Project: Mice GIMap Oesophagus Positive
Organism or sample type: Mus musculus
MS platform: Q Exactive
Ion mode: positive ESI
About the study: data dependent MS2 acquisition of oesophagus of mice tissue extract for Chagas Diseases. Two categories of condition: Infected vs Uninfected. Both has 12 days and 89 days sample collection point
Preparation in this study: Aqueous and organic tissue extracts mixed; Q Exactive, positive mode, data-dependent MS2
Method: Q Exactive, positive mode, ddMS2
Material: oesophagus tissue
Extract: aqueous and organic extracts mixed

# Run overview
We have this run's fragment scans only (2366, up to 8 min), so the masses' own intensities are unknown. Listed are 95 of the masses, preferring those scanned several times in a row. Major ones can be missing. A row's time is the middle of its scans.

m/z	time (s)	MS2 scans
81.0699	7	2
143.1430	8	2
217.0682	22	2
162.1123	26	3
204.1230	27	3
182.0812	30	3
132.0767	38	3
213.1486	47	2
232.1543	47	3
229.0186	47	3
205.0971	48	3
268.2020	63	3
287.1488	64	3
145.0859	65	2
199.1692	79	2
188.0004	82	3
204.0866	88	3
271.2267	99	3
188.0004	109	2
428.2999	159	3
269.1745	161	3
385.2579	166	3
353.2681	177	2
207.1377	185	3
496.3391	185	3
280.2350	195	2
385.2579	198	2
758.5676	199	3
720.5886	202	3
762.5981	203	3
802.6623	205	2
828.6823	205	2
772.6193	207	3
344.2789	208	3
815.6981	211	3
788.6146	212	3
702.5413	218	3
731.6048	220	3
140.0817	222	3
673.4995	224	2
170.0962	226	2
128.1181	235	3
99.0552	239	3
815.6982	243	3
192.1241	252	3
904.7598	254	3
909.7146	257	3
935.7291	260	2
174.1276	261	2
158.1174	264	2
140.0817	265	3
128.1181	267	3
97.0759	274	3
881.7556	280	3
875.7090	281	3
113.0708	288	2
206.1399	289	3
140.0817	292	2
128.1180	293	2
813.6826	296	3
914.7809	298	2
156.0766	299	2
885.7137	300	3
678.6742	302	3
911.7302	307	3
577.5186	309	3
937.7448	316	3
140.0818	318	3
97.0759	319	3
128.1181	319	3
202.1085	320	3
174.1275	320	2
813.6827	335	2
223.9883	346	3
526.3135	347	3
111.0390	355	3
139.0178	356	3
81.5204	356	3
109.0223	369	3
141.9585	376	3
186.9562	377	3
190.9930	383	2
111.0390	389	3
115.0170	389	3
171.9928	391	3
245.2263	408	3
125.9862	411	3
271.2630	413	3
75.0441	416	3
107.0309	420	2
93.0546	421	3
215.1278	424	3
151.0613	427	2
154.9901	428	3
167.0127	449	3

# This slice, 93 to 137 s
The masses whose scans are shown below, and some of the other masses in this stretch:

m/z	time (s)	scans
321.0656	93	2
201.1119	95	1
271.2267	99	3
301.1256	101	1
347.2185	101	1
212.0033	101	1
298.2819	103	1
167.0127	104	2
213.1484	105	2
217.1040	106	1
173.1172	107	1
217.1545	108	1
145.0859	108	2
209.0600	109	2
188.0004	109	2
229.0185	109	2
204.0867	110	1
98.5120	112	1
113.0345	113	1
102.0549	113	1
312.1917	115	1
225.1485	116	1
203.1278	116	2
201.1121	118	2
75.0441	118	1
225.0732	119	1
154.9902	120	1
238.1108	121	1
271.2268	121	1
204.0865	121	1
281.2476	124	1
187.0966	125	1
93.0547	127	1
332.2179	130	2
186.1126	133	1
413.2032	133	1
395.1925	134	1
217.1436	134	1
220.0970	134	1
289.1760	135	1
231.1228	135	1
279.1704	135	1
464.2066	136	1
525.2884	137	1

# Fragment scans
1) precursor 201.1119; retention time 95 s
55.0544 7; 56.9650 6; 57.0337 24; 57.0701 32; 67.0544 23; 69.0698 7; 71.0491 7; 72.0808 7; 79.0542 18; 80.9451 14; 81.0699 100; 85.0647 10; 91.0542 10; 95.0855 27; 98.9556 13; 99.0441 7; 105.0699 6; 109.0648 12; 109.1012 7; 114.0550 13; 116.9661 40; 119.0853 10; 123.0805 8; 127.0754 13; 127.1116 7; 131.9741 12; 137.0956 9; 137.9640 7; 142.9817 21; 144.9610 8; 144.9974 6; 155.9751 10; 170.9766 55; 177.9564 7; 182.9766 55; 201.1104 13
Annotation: Tentative composition C10H17O4+. Estimated probability 0.53.
Peaks: m/z 201.1104 C10H17O4+ (precursor) | m/z 137.0956 C9H13O+ | m/z 127.1116 C8H15O+ | m/z 127.0754 C7H11O2+ | m/z 123.0805 C8H11O+ | m/z 119.0853 C9H11+ | m/z 109.1012 C8H13+ | m/z 109.0648 C7H9O+ | m/z 105.0699 C8H9+ | m/z 99.0441 C5H7O2+ | m/z 95.0855 C7H11+ | m/z 91.0542 C7H7+ | m/z 85.0647 C5H9O+ | m/z 81.0699 C6H9+ | m/z 79.0542 C6H7+ | m/z 71.0491 C4H7O+ | m/z 69.0698 C5H9+ | m/z 67.0544 C5H7+ | m/z 57.0701 C4H9+ | m/z 57.0337 C3H5O+ | m/z 55.0544 C4H7+

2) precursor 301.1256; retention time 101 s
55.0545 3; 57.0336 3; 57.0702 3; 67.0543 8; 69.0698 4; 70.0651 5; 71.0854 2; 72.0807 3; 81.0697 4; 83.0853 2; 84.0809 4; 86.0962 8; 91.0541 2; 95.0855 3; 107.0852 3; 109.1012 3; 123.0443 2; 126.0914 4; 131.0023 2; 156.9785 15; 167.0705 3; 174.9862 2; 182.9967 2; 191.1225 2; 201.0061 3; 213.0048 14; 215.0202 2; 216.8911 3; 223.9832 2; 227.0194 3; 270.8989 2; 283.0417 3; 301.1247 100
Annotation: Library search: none. Formula: undetermined. Low-mass fragments fit 126.0914 C7H12NO+, 123.0443 C7H7O2+, 109.1012 C8H13+, 107.0852 C8H11+, 95.0855 C7H11+, 91.0541 C7H7+, 86.0962 C5H12N+, 84.0809 C5H10N+, 83.0853 C6H11+, 81.0697 C6H9+, 72.0807 C4H10N+, 71.0854 C5H11+, 70.0651 C4H8N+, 69.0698 C5H9+, 67.0543 C5H7+, 57.0702 C4H9+, 57.0336 C3H5O+, 55.0545 C4H7+. Often a marker: 91.0541 (benzyl or tropylium), 86.0962 (leucine or isoleucine immonium), 84.0809 (lysine or pipecolate immonium); isomers are possible.

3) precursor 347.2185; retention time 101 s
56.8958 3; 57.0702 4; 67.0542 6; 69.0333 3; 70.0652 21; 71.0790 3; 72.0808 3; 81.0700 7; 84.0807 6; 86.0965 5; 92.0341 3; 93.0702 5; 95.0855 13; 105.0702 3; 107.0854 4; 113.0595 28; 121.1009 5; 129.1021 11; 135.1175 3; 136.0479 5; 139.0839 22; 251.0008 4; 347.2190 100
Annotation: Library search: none. Formula: undetermined. Low-mass fragments fit 129.1021 C6H13N2O+, 113.0595 C6H9O2+, 107.0854 C8H11+, 105.0702 C8H9+, 95.0855 C7H11+, 93.0702 C7H9+, 86.0965 C5H12N+, 84.0807 C5H10N+, 81.0700 C6H9+, 72.0808 C4H10N+, 70.0652 C4H8N+, 69.0333 C4H5O+, 67.0542 C5H7+, 57.0702 C4H9+. Often a marker: 86.0965 (leucine or isoleucine immonium), 84.0807 (lysine or pipecolate immonium), 70.0652 (proline immonium); isomers are possible.

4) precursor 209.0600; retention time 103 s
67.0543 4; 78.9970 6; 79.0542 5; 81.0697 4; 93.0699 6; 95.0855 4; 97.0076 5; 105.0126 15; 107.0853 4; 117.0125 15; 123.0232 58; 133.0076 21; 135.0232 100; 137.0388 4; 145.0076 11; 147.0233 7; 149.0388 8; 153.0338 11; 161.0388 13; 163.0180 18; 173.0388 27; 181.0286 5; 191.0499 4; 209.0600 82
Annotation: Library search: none. Tentative formulas, best first: C14H9O2+, score 0.81. Precursor loses 2 H2O to 173.0388, C2H6O to 163.0180.

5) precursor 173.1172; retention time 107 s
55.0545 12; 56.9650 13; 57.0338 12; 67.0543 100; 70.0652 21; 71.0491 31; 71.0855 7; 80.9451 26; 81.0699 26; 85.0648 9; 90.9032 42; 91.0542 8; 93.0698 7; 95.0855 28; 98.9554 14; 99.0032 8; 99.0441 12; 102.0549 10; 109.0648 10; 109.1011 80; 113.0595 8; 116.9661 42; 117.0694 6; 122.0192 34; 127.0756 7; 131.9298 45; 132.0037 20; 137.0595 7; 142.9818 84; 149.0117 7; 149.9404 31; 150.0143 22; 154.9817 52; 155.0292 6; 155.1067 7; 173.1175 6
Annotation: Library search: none. Formula: undetermined. Precursor loses CH2O2 + H2O to 109.1011. Low-mass fragments fit 155.1067 C9H15O2+, 127.0756 C7H11O2+, 113.0595 C6H9O2+, 109.1011 C8H13+, 102.0549 C4H8NO2+, 99.0441 C5H7O2+, 95.0855 C7H11+, 85.0648 C5H9O+, 81.0699 C6H9+, 71.0855 C5H11+, 71.0491 C4H7O+, 67.0543 C5H7+, 57.0338 C3H5O+, 55.0545 C4H7+.

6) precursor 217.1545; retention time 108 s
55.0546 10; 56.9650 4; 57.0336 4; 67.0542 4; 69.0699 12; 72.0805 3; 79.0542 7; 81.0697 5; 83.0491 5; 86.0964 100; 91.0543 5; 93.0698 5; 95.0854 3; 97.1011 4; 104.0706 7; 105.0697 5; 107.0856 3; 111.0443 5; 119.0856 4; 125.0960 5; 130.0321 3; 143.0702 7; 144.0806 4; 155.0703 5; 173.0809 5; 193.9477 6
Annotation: C10H21N2O3+; most likely C10H20N2O3 as [M+H]+. No structure assigned. Estimated probability 0.98.
Peaks: m/z 143.0702 C7H11O3+ | m/z 125.0960 C8H13O+ | m/z 119.0856 C9H11+ | m/z 111.0443 C6H7O2+ | m/z 105.0697 C8H9+ | m/z 104.0706 C4H10NO2+ | m/z 97.1011 C7H13+ | m/z 93.0698 C7H9+ | m/z 91.0543 C7H7+ | m/z 86.0964 C5H12N+ | m/z 83.0491 C5H7O+ | m/z 81.0697 C6H9+ | m/z 79.0542 C6H7+ | m/z 69.0699 C5H9+ | m/z 67.0542 C5H7+ | m/z 55.0546 C4H7+

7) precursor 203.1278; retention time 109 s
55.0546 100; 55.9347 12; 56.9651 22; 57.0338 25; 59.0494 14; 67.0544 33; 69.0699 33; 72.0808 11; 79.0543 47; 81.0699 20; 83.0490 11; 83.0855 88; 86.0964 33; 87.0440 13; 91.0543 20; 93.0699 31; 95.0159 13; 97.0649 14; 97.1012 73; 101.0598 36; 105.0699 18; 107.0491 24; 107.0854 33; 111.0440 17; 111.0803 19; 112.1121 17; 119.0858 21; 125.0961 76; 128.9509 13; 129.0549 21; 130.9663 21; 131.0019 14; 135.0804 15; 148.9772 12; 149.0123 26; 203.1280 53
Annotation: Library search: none. Formula: undetermined. Low-mass fragments fit 129.0549 C6H9O3+, 125.0961 C8H13O+, 112.1121 C7H14N+, 111.0803 C7H11O+, 101.0598 C5H9O2+, 97.1012 C7H13+, 97.0649 C6H9O+, 87.0440 C4H7O2+, 86.0964 C5H12N+, 83.0855 C6H11+, 83.0490 C5H7O+, 81.0699 C6H9+, 72.0808 C4H10N+, 69.0699 C5H9+, 67.0544 C5H7+, 59.0494 C3H7O+, 57.0338 C3H5O+, 55.0546 C4H7+. Often a marker: 86.0964 (leucine or isoleucine immonium); isomers are possible.

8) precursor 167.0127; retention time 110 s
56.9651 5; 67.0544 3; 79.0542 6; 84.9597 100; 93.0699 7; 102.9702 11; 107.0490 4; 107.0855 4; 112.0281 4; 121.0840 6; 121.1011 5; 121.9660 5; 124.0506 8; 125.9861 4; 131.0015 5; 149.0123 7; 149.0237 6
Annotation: Reads as calcium adduct ion (CaC5H7N2O2+). A better scan would help confirm this. Estimated probability 0.74.

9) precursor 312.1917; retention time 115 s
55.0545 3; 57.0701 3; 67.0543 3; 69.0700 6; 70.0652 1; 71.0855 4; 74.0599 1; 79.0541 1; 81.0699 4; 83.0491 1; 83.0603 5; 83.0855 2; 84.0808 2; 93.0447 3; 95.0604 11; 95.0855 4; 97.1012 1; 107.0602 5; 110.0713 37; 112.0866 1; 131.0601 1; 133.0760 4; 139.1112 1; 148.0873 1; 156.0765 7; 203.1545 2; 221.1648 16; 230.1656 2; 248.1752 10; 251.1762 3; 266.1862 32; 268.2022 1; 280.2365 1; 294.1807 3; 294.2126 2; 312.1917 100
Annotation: C15H26N3O4+; most likely C15H25N3O4 as [M+H]+. No structure assigned. Estimated probability 0.91.
Peaks: m/z 312.1917 C15H26N3O4+ (precursor) | m/z 294.1807 C15H24N3O3+ | m/z 266.1862 C14H24N3O2+ | m/z 251.1762 C14H23N2O2+ | m/z 248.1752 C14H22N3O+ | m/z 230.1656 C14H20N3+ | m/z 221.1648 C13H21N2O+ | m/z 203.1545 C13H19N2+ | m/z 156.0765 C6H10N3O2+ | m/z 133.0760 C8H9N2+ | m/z 110.0713 C5H8N3+ | m/z 107.0602 C6H7N2+ | m/z 95.0855 C7H11+ | m/z 95.0604 C5H7N2+ | m/z 93.0447 C5H5N2+ | m/z 84.0808 C5H10N+ | m/z 83.0855 C6H11+ | m/z 83.0603 C4H7N2+ | m/z 81.0699 C6H9+ | m/z 71.0855 C5H11+ | m/z 70.0652 C4H8N+ | m/z 69.0700 C5H9+ | m/z 67.0543 C5H7+ | m/z 57.0701 C4H9+ | m/z 55.0545 C4H7+
Chance of each structure for C15H25N3O4 [M+H]+: CCCCCC1OC(O)CC1n1cnc(CC(N)C(=O)O)c1: 0.29 | O=C(CCCCCCCCO)NC(Cc1cnc[nH]1)C(=O)O (in silico): 0.04 | none of these: 0.67

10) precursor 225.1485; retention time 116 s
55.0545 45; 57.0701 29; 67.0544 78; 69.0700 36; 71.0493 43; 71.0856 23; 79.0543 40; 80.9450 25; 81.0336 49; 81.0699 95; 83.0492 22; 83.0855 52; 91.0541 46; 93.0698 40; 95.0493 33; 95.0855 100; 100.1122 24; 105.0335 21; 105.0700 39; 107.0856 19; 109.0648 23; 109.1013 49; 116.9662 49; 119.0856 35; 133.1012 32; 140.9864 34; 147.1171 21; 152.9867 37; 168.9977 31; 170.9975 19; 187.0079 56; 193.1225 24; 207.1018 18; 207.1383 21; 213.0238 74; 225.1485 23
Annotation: C13H21O3+; most likely C13H20O3 as [M+H]+. No structure assigned. Estimated probability 0.92.
Peaks: m/z 225.1485 C13H21O3+ (precursor) | m/z 207.1383 C13H19O2+ | m/z 193.1225 C12H17O2+ | m/z 147.1171 C11H15+ | m/z 133.1012 C10H13+ | m/z 119.0856 C9H11+ | m/z 109.1013 C8H13+ | m/z 109.0648 C7H9O+ | m/z 107.0856 C8H11+ | m/z 105.0700 C8H9+ | m/z 105.0335 C7H5O+ | m/z 95.0855 C7H11+ | m/z 95.0493 C6H7O+ | m/z 93.0698 C7H9+ | m/z 91.0541 C7H7+ | m/z 83.0855 C6H11+ | m/z 83.0492 C5H7O+ | m/z 81.0699 C6H9+ | m/z 81.0336 C5H5O+ | m/z 79.0543 C6H7+ | m/z 71.0856 C5H11+ | m/z 71.0493 C4H7O+ | m/z 69.0700 C5H9+ | m/z 67.0544 C5H7+ | m/z 57.0701 C4H9+ | m/z 55.0545 C4H7+

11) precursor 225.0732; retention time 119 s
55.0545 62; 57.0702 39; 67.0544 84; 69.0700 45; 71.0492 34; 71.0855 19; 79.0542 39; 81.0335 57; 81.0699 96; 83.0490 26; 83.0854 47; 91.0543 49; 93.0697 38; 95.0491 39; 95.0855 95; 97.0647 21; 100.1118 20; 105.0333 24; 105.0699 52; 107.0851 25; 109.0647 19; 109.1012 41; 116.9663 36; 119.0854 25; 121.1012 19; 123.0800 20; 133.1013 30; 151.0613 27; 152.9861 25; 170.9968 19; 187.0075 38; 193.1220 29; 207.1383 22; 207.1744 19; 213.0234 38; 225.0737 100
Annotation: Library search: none. Formula: undetermined. Low-mass fragments fit 151.0613 C6H7N4O+, 123.0800 C8H11O+, 109.0647 C7H9O+, 97.0647 C6H9O+, 95.0855 C7H11+, 95.0491 C6H7O+, 93.0697 C7H9+, 83.0854 C6H11+, 83.0490 C5H7O+, 81.0699 C6H9+, 81.0335 C5H5O+, 79.0542 C6H7+, 71.0855 C5H11+, 71.0492 C4H7O+, 69.0700 C5H9+, 67.0544 C5H7+, 57.0702 C4H9+, 55.0545 C4H7+.

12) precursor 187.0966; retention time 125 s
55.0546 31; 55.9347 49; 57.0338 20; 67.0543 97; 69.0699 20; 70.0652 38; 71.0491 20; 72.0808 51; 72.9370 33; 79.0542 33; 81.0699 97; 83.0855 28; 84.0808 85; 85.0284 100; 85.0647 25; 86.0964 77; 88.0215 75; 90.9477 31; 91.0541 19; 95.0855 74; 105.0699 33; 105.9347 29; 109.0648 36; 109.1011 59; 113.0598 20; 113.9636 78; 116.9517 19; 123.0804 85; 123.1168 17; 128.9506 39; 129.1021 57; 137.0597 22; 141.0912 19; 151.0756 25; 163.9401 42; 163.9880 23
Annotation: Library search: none. Formula: undetermined. Precursor loses 2 H2O to 151.0756, CH2O2 to 141.0912, CH2O2 + H2O to 123.0804, C5H8O4 to 55.0546. Low-mass fragments fit 141.0912 C8H13O2+, 129.1021 C6H13N2O+, 123.0804 C8H11O+, 113.0598 C6H9O2+, 109.1011 C8H13+, 109.0648 C7H9O+, 95.0855 C7H11+, 85.0647 C5H9O+, 85.0284 C4H5O2+, 84.0808 C5H10N+, 83.0855 C6H11+, 81.0699 C6H9+, 79.0542 C6H7+, 71.0491 C4H7O+, 70.0652 C4H8N+, 69.0699 C5H9+, 67.0543 C5H7+, 57.0338 C3H5O+, 55.0546 C4H7+. Often a marker: 84.0808 (lysine or pipecolate immonium), 70.0652 (proline immonium); isomers are possible.

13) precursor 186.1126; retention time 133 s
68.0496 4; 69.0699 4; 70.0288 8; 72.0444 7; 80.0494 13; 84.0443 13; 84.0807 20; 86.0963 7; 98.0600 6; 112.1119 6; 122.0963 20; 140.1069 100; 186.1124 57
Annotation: Ion formula C9H16NO3+; adduct and structure open. Estimated probability 1.00. Likely class: Carboxylic acids and derivatives.
Peaks: m/z 186.1124 C9H16NO3+ (precursor) | m/z 140.1069 C8H14NO+ | m/z 122.0963 C8H12N+ | m/z 112.1119 C7H14N+ | m/z 98.0600 C5H8NO+ | m/z 86.0963 C5H12N+ | m/z 84.0807 C5H10N+ | m/z 84.0443 C4H6NO+ | m/z 80.0494 C5H6N+ | m/z 72.0444 C3H6NO+ | m/z 70.0288 C3H4NO+ | m/z 69.0699 C5H9+ | m/z 68.0496 C4H6N+

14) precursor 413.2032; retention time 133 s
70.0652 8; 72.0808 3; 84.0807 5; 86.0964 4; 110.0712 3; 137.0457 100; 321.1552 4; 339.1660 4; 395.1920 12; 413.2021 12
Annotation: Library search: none. Tentative formulas, best first: C18H29N4O7+, score 0.39. Precursor loses H2O to 395.1920. Low-mass fragments fit 137.0457 C5H5N4O+, 70.0652 C4H8N+.

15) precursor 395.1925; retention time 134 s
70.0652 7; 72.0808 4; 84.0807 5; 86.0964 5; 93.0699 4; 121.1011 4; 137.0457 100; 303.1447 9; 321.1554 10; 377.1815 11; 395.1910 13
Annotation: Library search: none. Tentative formulas, best first: C18H27N4O6+, score 0.56. The first would be C18H26N4O6 as [M+H]+. If C18H27N4O6+: assigned product ions: 377.1815 C18H25N4O5+, 321.1554 C15H21N4O4+, 303.1447 C15H19N4O3+, 137.0457 C5H5N4O+, 86.0964 C5H12N+, 84.0807 C5H10N+, 70.0652 C4H8N+. Precursor loses H2O to 377.1815.

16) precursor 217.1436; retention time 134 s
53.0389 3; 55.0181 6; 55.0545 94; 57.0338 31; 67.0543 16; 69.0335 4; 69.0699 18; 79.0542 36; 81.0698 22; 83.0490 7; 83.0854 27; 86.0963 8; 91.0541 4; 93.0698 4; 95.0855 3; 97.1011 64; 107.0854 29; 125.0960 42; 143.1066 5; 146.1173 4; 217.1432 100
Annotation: A weak lead: MG 8:0;O, C11H22O5, [M+H-H2O]+. Estimated probability 0.78.
Peaks: m/z 217.1432 C11H21O4+ (precursor) | m/z 143.1066 C8H15O2+ | m/z 125.0960 C8H13O+ | m/z 107.0854 C8H11+ | m/z 97.1011 C7H13+ | m/z 93.0698 C7H9+ | m/z 83.0854 C6H11+ | m/z 83.0490 C5H7O+ | m/z 81.0698 C6H9+ | m/z 79.0542 C6H7+ | m/z 69.0699 C5H9+ | m/z 67.0543 C5H7+ | m/z 57.0338 C3H5O+ | m/z 55.0545 C4H7+ | m/z 55.0181 C3H3O+

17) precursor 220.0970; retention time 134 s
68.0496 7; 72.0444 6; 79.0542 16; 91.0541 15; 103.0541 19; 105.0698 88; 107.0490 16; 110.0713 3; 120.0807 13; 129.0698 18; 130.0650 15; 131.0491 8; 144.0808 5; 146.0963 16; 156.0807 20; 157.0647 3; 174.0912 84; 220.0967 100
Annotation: Ion formula C12H14NO3+; adduct and structure open. Estimated probability 0.99. Likely class: Carboxylic acids and derivatives.
Peaks: m/z 220.0967 C12H14NO3+ (precursor) | m/z 174.0912 C11H12NO+ | m/z 156.0807 C11H10N+ | m/z 146.0963 C10H12N+ | m/z 144.0808 C10H10N+ | m/z 131.0491 C9H7O+ | m/z 130.0650 C9H8N+ | m/z 129.0698 C10H9+ | m/z 120.0807 C8H10N+ | m/z 107.0490 C7H7O+ | m/z 105.0698 C8H9+ | m/z 103.0541 C8H7+ | m/z 91.0541 C7H7+ | m/z 79.0542 C6H7+ | m/z 72.0444 C3H6NO+ | m/z 68.0496 C4H6N+

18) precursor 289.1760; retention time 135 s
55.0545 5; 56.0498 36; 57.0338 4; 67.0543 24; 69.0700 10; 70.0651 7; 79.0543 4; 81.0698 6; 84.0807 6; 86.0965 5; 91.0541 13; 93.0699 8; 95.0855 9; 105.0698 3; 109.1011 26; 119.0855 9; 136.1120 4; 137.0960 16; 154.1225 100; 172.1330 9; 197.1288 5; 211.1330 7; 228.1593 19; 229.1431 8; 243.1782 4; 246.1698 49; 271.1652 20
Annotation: C13H25N2O5+; most likely C13H24N2O5 as [M+H]+. No structure assigned. Estimated probability 0.90.
Peaks: m/z 271.1652 C13H23N2O4+ | m/z 246.1698 C12H24NO4+ | m/z 229.1431 C12H21O4+ | m/z 228.1593 C12H22NO3+ | m/z 211.1330 C12H19O3+ | m/z 197.1288 C10H17N2O2+ | m/z 172.1330 C9H18NO2+ | m/z 154.1225 C9H16NO+ | m/z 137.0960 C9H13O+ | m/z 119.0855 C9H11+ | m/z 109.1011 C8H13+ | m/z 95.0855 C7H11+ | m/z 93.0699 C7H9+ | m/z 91.0541 C7H7+ | m/z 86.0965 C5H12N+ | m/z 84.0807 C5H10N+ | m/z 81.0698 C6H9+ | m/z 79.0543 C6H7+ | m/z 70.0651 C4H8N+ | m/z 69.0700 C5H9+ | m/z 67.0543 C5H7+ | m/z 56.0498 C3H6N+ | m/z 55.0545 C4H7+

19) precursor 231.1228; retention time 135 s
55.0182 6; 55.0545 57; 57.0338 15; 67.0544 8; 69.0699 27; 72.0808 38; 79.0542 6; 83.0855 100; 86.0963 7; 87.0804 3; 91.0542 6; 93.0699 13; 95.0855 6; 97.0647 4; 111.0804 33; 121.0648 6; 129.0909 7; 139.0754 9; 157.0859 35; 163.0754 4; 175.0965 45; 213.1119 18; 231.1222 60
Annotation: C11H19O5+; most likely C11H18O5 as [M+H]+. No structure assigned. Estimated probability 0.84.
Peaks: m/z 231.1222 C11H19O5+ (precursor) | m/z 213.1119 C11H17O4+ | m/z 175.0965 C8H15O4+ | m/z 157.0859 C8H13O3+ | m/z 139.0754 C8H11O2+ | m/z 129.0909 C7H13O2+ | m/z 121.0648 C8H9O+ | m/z 111.0804 C7H11O+ | m/z 97.0647 C6H9O+ | m/z 95.0855 C7H11+ | m/z 93.0699 C7H9+ | m/z 91.0542 C7H7+ | m/z 83.0855 C6H11+ | m/z 79.0542 C6H7+ | m/z 69.0699 C5H9+ | m/z 67.0544 C5H7+ | m/z 57.0338 C3H5O+ | m/z 55.0545 C4H7+ | m/z 55.0182 C3H3O+
Chance of each structure for C11H18O5 [M+H]+: 8-(oxiran-2-ylmethoxy)-8-oxooctanoic acid, O=C(O)CCCCCCC(=O)OCC1CO1: 0.28 | none of these: 0.72

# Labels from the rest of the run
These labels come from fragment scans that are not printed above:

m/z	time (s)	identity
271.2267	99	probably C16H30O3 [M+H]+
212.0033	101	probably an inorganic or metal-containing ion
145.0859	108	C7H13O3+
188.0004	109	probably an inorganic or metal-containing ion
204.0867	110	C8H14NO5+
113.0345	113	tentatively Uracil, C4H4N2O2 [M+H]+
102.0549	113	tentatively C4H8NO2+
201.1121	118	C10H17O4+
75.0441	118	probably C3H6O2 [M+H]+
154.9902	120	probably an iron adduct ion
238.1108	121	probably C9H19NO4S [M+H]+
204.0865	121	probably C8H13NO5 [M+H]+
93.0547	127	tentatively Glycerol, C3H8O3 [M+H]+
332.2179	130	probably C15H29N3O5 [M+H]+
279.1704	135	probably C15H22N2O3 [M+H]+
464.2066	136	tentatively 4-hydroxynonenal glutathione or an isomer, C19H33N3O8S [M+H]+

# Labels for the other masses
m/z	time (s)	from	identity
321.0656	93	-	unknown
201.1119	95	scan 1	tentatively C10H17O4+
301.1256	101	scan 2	unknown
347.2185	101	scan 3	unknown
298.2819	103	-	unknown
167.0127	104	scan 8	probably a calcium adduct ion
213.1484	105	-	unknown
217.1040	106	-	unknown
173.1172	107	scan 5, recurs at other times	unknown (perhaps background, or a peak's tail)
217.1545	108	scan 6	probably C10H20N2O3 [M+H]+
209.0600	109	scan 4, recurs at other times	unknown (perhaps background, or a peak's tail)
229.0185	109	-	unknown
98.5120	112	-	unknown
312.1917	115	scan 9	probably C15H25N3O4 [M+H]+
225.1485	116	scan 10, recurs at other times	probably C13H20O3 [M+H]+ (perhaps background, or a peak's tail)
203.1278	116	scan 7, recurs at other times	unknown (perhaps background, or a peak's tail)
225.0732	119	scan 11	unknown
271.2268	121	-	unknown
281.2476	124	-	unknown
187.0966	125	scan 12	unknown
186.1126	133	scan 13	C9H16NO3+
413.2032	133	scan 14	unknown
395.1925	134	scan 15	unknown
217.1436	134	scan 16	tentatively MG 8:0;O, C11H22O5 [M+H-H2O]+
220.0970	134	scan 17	C12H14NO3+
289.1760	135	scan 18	probably C13H24N2O5 [M+H]+
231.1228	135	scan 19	probably C11H18O5 [M+H]+
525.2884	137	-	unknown